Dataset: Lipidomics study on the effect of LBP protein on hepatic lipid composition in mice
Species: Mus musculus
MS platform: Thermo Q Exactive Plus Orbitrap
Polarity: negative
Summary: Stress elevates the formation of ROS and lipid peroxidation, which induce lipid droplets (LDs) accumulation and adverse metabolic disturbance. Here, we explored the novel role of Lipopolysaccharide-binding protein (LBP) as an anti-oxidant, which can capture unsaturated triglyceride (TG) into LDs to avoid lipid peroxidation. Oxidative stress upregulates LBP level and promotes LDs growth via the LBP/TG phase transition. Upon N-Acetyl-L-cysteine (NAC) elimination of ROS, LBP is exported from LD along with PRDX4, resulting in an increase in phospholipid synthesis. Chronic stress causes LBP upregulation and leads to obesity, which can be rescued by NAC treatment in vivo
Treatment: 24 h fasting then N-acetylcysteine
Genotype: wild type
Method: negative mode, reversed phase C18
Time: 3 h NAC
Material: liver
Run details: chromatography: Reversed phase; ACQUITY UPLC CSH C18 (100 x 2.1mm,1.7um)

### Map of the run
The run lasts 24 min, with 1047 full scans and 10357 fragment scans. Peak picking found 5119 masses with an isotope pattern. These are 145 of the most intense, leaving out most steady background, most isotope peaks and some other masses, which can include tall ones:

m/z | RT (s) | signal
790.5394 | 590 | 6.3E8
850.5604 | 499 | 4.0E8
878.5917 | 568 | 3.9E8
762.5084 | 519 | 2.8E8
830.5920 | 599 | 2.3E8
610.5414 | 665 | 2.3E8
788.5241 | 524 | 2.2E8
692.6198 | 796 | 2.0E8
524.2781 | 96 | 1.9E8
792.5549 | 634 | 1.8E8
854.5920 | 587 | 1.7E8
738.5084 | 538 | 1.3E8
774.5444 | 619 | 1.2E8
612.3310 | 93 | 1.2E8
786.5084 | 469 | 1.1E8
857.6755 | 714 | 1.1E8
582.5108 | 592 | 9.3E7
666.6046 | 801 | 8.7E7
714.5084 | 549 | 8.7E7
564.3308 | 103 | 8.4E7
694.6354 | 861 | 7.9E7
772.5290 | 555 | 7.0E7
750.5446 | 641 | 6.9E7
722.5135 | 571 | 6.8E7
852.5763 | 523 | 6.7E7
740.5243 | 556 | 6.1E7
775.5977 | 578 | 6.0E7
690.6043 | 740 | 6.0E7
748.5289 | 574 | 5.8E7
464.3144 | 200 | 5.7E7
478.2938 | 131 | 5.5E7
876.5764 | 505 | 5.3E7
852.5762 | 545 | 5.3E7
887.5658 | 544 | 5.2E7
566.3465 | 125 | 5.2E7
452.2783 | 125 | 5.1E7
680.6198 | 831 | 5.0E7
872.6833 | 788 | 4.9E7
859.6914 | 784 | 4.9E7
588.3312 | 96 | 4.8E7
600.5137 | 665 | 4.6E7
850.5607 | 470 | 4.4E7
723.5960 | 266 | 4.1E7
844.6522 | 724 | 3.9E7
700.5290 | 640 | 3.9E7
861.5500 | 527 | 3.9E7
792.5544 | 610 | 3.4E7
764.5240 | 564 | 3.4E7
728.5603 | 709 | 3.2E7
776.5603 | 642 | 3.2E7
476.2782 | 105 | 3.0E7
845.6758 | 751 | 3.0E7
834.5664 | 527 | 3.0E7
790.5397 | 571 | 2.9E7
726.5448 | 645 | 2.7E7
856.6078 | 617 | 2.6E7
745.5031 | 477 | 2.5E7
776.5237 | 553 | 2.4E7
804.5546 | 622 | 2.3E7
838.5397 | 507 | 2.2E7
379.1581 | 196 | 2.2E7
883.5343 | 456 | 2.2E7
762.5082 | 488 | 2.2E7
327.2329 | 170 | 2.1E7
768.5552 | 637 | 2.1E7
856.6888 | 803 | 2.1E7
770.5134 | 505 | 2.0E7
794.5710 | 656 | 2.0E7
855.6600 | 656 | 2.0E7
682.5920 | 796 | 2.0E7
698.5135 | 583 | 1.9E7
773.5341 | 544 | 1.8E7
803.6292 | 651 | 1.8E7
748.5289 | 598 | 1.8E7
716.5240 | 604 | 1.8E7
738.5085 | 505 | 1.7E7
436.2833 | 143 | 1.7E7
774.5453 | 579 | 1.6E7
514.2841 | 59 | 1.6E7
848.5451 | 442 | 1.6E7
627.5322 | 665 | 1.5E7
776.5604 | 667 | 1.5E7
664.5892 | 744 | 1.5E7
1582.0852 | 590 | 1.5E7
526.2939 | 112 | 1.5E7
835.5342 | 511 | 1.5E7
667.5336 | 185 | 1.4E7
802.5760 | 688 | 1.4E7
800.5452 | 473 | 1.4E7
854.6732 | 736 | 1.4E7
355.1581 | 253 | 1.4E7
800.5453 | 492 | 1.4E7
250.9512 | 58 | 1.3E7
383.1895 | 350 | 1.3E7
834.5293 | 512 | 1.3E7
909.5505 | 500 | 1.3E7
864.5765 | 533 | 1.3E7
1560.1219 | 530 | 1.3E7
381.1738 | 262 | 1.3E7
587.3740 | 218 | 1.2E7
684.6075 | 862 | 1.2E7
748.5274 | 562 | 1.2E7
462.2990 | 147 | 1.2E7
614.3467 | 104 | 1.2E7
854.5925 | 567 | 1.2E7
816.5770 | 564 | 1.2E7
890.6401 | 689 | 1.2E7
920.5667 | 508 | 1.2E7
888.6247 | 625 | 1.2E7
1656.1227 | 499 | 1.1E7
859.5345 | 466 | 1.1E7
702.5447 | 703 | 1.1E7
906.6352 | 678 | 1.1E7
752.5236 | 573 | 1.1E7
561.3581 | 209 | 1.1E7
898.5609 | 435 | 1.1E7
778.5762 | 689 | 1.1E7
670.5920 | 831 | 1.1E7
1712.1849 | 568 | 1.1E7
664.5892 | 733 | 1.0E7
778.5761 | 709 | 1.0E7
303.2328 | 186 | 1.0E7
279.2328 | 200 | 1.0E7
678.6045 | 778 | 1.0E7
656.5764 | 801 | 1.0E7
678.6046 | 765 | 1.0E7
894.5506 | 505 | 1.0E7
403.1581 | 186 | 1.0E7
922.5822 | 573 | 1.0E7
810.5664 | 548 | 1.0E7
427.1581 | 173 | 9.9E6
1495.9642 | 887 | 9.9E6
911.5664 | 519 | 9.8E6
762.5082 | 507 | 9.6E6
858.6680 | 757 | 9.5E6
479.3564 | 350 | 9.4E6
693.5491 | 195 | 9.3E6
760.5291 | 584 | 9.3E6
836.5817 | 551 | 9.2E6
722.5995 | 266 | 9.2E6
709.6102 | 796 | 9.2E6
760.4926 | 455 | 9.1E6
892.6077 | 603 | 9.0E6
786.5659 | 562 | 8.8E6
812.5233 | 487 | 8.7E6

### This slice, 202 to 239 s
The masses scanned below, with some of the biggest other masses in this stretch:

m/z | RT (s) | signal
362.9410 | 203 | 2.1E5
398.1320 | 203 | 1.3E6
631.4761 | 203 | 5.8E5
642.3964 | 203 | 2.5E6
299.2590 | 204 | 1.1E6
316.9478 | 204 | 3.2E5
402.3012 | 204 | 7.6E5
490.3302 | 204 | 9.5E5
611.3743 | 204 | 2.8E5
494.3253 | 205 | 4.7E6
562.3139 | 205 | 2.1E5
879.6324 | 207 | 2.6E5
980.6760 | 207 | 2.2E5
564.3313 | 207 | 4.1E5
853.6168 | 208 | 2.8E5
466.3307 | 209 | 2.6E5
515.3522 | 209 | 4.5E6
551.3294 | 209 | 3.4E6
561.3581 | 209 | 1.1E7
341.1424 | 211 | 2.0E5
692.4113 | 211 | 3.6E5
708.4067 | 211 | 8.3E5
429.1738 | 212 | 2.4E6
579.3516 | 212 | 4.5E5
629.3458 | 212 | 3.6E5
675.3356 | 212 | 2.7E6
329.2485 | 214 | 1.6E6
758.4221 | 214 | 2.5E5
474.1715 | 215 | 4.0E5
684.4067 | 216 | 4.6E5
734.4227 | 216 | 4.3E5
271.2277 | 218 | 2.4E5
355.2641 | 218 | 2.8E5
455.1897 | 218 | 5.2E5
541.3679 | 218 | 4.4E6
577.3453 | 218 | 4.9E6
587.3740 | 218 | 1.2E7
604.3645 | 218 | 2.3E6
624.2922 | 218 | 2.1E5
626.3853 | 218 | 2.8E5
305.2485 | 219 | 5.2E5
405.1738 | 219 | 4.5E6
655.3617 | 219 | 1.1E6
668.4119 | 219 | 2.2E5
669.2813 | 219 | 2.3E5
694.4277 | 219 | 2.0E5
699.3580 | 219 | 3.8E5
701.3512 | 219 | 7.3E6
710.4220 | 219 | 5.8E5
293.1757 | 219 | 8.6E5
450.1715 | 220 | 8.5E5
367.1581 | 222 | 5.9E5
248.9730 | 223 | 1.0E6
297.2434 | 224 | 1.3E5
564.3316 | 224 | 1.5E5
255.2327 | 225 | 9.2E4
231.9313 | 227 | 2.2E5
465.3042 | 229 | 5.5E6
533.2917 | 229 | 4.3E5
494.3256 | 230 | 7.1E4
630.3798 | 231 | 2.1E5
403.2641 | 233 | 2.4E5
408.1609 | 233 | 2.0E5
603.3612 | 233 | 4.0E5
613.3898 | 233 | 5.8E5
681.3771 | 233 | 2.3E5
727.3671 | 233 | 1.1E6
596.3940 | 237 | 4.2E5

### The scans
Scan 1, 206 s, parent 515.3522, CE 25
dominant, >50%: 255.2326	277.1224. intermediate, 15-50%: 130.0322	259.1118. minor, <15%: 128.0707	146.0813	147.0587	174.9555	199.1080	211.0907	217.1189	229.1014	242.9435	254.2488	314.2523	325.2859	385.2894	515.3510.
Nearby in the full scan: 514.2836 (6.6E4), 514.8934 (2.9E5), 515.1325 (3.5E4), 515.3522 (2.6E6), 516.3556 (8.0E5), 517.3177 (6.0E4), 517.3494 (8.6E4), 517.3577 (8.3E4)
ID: Ion C27H51N2O5S-, likely [M-H]- of C27H52N2O5S; structure open. Estimated probability 0.86.
Possible structures for C27H52N2O5S [M-H]- (probability):
CCCCCCCCCCCCCCCC(=O)SCCNC(=O)CCNC(=O)C(O)C(C)(C)CO (in silico): 15%
CCCCCCCCCCCCCCCC(=O)OC(C(=O)NCCC(=O)NCCS)C(C)(C)CO (in silico): 6%
not listed: 79%

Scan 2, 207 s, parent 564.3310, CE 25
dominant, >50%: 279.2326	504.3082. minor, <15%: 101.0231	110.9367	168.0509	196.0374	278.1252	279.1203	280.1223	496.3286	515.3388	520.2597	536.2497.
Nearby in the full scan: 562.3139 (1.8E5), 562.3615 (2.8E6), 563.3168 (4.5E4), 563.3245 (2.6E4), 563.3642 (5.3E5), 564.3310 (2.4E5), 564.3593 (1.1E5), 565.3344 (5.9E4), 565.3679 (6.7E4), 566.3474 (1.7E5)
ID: Level 3: LPC 18:2 | C26H50NO7P | [M+HCOO]-.

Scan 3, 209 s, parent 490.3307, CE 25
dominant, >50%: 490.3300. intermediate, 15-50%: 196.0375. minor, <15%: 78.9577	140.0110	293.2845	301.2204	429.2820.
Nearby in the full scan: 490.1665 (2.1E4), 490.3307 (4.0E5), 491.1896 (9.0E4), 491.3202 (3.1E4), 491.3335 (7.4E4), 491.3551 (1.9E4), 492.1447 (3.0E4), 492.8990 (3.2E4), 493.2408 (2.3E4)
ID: Fragment formulas: 196.0375 C5H11NO5P-, 140.0110 C2H7NO4P-. The ion is C25H49NO6P-. Estimated probability 0.99. Class: Glycerophospholipids.

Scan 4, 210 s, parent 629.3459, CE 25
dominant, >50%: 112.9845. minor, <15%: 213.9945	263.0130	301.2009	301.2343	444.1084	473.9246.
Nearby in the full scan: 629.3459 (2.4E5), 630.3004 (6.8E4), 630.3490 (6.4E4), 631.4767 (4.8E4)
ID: Appears at about the same time as scan 1, and together they fit one molecule, C27H52N2O5S, as [M-H]- there and [M+CF3COO]- here. Without that clue: Ion formula probably C29H54N2NaO9S-. This ion alone may not settle the call. Estimated probability 0.77.

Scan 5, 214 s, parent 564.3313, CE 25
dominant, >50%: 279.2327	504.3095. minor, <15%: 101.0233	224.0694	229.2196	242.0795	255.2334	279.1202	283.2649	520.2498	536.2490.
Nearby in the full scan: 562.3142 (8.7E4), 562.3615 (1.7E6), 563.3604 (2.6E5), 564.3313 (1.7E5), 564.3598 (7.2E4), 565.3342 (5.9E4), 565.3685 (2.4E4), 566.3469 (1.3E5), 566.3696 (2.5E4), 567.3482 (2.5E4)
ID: Assigned ions: 504.3095 C25H47NO7P-, 279.2327 C18H31O2-, 101.0233 C4H5O3-. [M+HCOO]- of LPC 18:2, C26H50NO7P (rule-based lipid annotation).

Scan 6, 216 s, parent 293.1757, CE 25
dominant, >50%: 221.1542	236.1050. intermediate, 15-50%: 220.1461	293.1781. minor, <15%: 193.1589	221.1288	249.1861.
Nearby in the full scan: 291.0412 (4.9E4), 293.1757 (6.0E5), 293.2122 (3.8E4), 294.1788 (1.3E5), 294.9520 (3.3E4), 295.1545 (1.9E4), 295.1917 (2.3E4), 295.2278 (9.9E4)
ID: Assigned ions: 249.1861 C16H25O2-, 221.1542 C14H21O2-, 193.1589 C13H21O-. The ion is C17H25O4-. Estimated probability 1.00.

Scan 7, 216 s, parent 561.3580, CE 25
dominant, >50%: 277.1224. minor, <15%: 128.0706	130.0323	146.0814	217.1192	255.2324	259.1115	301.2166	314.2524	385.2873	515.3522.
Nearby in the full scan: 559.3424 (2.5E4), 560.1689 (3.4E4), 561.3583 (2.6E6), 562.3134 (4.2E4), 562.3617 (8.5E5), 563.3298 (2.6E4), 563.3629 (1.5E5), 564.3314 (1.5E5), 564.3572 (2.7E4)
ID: Elutes with scan 1, and together they fit one molecule, C27H52N2O5S, as [M-H]- there and [M+HCOO]- here. So this ion is probably C28H53N2O7S-.

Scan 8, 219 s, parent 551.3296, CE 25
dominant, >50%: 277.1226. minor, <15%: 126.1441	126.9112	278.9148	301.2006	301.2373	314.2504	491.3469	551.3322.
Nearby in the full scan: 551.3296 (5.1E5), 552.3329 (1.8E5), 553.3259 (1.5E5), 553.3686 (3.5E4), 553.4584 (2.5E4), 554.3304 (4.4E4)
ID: This mass peaks at the same time as that of scan 1, and together they fit one molecule, C27H52N2O5S, as [M-H]- there and [M+Cl]- here. The ion is then C27H52ClN2O5S-.
Possible structures for C27H52N2O5S [M+Cl]- (probability):
CCCCCCCCCCCCCCCC(=O)SCCNC(=O)CCNC(=O)C(O)C(C)(C)CO (in silico): 15%
not listed: 85%

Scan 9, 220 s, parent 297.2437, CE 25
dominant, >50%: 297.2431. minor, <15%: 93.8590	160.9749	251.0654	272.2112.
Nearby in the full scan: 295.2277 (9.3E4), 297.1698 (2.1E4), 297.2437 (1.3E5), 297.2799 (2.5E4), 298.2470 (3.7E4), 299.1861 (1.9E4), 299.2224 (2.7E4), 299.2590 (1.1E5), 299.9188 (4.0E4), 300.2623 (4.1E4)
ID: Ion formula probably C18H33O3-.

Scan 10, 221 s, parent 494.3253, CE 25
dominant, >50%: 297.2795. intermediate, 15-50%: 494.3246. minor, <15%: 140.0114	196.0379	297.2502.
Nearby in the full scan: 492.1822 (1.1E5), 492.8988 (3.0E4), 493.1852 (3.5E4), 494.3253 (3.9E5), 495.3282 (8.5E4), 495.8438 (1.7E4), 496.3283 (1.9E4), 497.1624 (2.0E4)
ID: Assigned ions: 297.2795 C19H37O2-, 196.0379 C5H11NO5P-. [M-H]- of LPE 19:0, C24H50NO7P (rule-based lipid annotation).

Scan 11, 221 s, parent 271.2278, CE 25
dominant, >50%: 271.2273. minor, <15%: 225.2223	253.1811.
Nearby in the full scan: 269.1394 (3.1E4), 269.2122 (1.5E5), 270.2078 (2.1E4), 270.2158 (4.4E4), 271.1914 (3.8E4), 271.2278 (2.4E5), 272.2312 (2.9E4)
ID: The ion is C16H31O3-. Estimated probability 0.98.

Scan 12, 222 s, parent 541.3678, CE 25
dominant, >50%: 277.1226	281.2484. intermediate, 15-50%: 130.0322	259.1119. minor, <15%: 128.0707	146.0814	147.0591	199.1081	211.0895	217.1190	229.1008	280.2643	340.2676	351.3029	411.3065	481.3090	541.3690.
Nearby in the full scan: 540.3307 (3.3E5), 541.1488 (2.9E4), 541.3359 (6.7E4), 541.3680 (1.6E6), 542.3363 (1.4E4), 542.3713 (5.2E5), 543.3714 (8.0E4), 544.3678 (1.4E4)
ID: Assigned product ions: 281.2484 C18H33O2-, 130.0322 C5H8NOS-. The ion is C29H53N2O5S-. Estimated probability 0.97.

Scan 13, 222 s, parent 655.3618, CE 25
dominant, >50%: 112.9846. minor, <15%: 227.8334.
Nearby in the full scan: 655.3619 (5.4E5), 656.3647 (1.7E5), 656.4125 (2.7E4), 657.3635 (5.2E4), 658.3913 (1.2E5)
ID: Appears at about the same time as scan 12, and the two masses fit one molecule, C29H54N2O5S, as [M-H]- there and [M+CF3COO]- here. Without that clue: Ion formula probably C31H56N2NaO9S-. This ion alone may not settle the call. Estimated probability 0.76.

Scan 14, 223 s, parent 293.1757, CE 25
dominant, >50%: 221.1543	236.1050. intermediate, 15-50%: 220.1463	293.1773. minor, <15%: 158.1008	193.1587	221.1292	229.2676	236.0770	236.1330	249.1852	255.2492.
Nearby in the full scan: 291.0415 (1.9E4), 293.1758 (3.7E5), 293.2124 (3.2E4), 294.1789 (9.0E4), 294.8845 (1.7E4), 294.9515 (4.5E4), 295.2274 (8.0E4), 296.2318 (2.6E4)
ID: Formula candidates: C17H25O4- 0.91. Top candidate: [M+CH3COO]- of C15H22O2.

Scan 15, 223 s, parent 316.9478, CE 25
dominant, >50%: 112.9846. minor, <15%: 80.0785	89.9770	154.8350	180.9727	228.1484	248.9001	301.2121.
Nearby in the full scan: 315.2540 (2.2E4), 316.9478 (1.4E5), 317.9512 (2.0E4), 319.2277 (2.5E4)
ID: Likely inorganic or metal-containing ion. Estimated probability 0.80.

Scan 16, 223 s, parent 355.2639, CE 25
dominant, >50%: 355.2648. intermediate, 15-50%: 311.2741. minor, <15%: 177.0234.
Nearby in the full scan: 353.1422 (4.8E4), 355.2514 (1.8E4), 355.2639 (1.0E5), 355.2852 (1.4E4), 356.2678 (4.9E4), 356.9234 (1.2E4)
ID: Losses from the precursor: CO2 to 311.2741. Ion C24H35O2-, likely [M-H]- of C24H36O2; structure open. This scan alone may not settle the call. Estimated probability 0.75.

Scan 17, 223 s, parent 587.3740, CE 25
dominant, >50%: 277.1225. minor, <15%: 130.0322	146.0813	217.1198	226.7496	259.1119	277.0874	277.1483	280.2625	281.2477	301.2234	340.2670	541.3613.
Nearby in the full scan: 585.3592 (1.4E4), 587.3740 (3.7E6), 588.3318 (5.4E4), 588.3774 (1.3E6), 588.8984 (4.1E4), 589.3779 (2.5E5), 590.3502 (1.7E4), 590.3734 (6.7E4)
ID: Appears at about the same time as scan 12, and the two masses fit one molecule, C29H54N2O5S, as [M-H]- there and [M+HCOO]- here. So this ion is probably C30H55N2O7S-.

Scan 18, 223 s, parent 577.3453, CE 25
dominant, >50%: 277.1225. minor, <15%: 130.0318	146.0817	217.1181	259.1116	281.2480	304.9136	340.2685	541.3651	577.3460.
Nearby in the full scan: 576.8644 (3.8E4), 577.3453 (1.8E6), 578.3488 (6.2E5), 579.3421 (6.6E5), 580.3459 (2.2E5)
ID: Elutes with scan 12, and together they fit one molecule, C29H54N2O5S, as [M-H]- there and [M+Cl]- here. So this ion is probably C29H54ClN2O5S-.

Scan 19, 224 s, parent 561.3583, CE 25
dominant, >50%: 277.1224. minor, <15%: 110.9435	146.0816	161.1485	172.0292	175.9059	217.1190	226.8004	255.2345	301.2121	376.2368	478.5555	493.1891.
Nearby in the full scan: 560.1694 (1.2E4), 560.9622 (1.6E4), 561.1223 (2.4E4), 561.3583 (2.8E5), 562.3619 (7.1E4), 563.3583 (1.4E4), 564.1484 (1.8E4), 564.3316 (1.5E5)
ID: This mass peaks at the same time as that of scan 1, and the two masses fit one molecule, C27H52N2O5S, as [M-H]- there and [M+HCOO]- here. The ion is then C28H53N2O7S-.

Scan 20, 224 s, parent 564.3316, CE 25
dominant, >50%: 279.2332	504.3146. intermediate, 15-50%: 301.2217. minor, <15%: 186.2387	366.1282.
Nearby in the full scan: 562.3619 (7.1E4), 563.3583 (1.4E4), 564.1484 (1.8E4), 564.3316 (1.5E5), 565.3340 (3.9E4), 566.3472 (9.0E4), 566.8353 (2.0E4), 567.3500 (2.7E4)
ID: Ion C27H51NO9P-, likely [M+HCOO]- of C26H50NO7P; structure open. This scan alone may not settle the call. Estimated probability 0.93.

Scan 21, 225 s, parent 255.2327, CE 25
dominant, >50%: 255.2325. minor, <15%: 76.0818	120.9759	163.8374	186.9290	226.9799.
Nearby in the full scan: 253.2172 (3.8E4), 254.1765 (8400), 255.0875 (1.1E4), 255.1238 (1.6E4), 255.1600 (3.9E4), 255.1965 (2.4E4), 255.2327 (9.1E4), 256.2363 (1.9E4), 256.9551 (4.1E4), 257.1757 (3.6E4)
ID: Ion formula probably C16H31O2-. This scan alone may not settle the call.

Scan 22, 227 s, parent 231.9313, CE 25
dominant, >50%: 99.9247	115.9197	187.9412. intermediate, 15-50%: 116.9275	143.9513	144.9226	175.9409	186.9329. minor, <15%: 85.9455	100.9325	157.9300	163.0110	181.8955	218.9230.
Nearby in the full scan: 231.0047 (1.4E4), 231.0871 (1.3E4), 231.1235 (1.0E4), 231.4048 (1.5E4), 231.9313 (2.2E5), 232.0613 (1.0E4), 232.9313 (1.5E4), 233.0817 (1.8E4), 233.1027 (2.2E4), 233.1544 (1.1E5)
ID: Likely inorganic or metal-containing ion. Estimated probability 0.80.

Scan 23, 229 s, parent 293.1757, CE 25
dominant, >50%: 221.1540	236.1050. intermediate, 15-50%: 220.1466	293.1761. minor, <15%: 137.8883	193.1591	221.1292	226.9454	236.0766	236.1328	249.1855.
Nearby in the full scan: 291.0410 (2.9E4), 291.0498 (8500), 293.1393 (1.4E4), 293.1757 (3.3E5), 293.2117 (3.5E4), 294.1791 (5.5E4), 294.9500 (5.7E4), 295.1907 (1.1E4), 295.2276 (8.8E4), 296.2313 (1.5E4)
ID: Assigned product ions: 249.1855 C16H25O2-, 221.1540 C14H21O2-, 193.1591 C13H21O-. The ion is C17H25O4-. Estimated probability 1.00.

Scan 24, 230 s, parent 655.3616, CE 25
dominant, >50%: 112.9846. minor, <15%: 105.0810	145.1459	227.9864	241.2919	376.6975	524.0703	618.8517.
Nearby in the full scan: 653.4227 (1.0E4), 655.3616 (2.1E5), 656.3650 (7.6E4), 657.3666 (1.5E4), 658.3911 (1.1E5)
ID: Elutes with scan 18, and together they fit one molecule, C29H54N2O5S, as [M+Cl]- there and [M+CF3COO]- here. Going by this scan only: Ion formula probably C31H56N2NaO9S-. This ion alone may not settle the call. Estimated probability 0.76.

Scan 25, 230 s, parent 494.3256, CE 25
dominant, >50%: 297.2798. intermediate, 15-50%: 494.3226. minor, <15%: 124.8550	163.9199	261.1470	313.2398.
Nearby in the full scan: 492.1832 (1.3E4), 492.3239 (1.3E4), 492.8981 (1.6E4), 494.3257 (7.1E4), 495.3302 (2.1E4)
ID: A weak lead: LPE 19:0, C24H50NO7P, [M-H]-. Estimated probability 0.53.

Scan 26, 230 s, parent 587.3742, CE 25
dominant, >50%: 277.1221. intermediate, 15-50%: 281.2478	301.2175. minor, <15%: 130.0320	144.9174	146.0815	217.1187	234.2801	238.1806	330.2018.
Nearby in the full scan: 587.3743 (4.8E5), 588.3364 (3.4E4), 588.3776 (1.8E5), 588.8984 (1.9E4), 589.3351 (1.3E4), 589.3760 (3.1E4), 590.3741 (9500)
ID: Elutes with scan 18, and together they fit one molecule, C29H54N2O5S, as [M+Cl]- there and [M+HCOO]- here. So this ion is probably C30H55N2O7S-.

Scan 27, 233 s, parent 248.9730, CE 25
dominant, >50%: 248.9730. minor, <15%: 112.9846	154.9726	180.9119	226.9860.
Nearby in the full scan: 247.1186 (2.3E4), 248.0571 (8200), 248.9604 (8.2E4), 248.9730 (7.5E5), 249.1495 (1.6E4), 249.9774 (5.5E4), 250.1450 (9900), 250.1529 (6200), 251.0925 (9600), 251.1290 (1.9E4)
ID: Likely inorganic or metal-containing ion. Estimated probability 0.65.

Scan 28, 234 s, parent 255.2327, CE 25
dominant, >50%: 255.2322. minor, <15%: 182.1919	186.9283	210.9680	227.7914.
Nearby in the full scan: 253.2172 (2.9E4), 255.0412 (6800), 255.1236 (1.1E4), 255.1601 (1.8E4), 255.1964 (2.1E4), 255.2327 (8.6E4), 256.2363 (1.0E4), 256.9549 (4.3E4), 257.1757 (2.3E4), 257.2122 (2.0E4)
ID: Ion formula probably C16H31O2-. This scan alone may not settle the call.

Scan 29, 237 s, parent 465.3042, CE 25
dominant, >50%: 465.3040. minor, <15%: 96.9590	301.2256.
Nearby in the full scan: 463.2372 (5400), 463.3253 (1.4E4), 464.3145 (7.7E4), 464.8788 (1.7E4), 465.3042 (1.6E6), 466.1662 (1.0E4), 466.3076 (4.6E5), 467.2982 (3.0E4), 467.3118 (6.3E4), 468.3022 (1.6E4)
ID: The ion is C27H45O4S-. This scan alone may not settle the call.

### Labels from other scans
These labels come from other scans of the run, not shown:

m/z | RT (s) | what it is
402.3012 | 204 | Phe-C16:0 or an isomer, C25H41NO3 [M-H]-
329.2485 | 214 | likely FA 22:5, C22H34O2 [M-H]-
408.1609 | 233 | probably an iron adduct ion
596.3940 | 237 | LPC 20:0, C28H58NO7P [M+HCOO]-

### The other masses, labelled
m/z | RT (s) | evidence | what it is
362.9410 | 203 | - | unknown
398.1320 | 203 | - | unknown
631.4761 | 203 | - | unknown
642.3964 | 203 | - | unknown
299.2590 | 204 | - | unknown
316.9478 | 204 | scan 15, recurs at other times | probably an inorganic or metal-containing ion (perhaps background, or a peak's tail)
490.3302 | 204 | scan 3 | C25H49NO6P-
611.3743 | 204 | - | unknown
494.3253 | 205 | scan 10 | LPE 19:0, C24H50NO7P [M-H]-
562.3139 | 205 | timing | probably [M-H+HCOONa]- of the molecule that gives 494.3253 (LPE 19:0)
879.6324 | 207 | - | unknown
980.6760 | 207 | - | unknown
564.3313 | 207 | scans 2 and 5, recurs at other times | LPC 18:2, C26H50NO7P [M+HCOO]- (perhaps background, or a peak's tail)
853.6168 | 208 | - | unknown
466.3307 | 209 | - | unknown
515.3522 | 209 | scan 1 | probably C27H52N2O5S [M-H]-
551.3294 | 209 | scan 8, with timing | probably [M+Cl]- of the molecule that gives 515.3522 (C27H52N2O5S)
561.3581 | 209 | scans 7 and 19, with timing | probably [M+HCOO]- of the molecule that gives 515.3522 (C27H52N2O5S)
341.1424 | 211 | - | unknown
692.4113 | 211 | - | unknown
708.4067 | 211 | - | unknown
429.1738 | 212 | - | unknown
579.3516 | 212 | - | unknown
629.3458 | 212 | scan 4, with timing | tentatively C29H54N2NaO9S-, though it may just be [M+CF3COO]- of the molecule that gives 515.3522 (C27H52N2O5S)
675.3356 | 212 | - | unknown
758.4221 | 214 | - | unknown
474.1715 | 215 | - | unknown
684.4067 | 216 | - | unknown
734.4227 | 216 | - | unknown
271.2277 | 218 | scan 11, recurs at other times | C16H31O3- (perhaps background, or a peak's tail)
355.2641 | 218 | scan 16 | probably C24H36O2 [M-H]-
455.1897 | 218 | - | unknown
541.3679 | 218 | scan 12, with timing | probably [M-H]- of the molecule that gives 577.3453 (C29H54N2O5S)
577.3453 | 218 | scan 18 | probably C29H54N2O5S [M+Cl]-
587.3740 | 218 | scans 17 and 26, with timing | probably [M+HCOO]- of the molecule that gives 577.3453 (C29H54N2O5S)
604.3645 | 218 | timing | probably [M+NO3]- of the molecule that gives 577.3453 (C29H54N2O5S)
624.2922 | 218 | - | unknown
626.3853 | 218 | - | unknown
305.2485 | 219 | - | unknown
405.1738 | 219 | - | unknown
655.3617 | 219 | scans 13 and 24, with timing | tentatively C31H56N2NaO9S-, though it may just be [M+CF3COO]- of the molecule that gives 577.3453 (C29H54N2O5S)
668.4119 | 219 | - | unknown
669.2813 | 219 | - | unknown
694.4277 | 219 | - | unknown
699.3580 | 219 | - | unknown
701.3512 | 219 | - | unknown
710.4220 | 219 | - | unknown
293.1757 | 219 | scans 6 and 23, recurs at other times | C17H25O4- (perhaps background, or a peak's tail)
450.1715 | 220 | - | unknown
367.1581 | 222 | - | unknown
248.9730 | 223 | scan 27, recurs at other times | probably an inorganic or metal-containing ion (perhaps background, or a peak's tail)
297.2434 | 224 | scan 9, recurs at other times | tentatively C18H33O3- (perhaps background, or a peak's tail)
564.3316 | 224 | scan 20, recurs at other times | probably C26H50NO7P [M+HCOO]- (perhaps background, or a peak's tail)
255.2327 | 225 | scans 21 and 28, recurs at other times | tentatively C16H31O2- (perhaps background, or a peak's tail)
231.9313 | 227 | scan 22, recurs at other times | probably an inorganic or metal-containing ion (perhaps background, or a peak's tail)
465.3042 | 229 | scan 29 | probably C27H45O4S-
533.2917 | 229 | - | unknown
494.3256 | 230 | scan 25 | tentatively LPE 19:0, C24H50NO7P [M-H]-
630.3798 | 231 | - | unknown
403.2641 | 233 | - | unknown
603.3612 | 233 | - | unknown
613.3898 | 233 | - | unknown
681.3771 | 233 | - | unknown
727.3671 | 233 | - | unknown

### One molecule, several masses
- At 205 s, 2 masses probably come from one molecule, LPE 19:0 (C24H50NO7P): 494.3253 [M-H]- and 562.3139 [M-H+HCOONa]-.
- At 209 s, 3 masses probably come from one molecule, C27H52N2O5S: 515.3522 [M-H]-, 561.3581 [M+HCOO]- and 551.3294 [M+Cl]-.
- At 218 s, 4 masses probably come from one molecule, C29H54N2O5S: 577.3453 [M+Cl]-, 541.3679 [M-H]-, 587.3740 [M+HCOO]- and 604.3645 [M+NO3]-.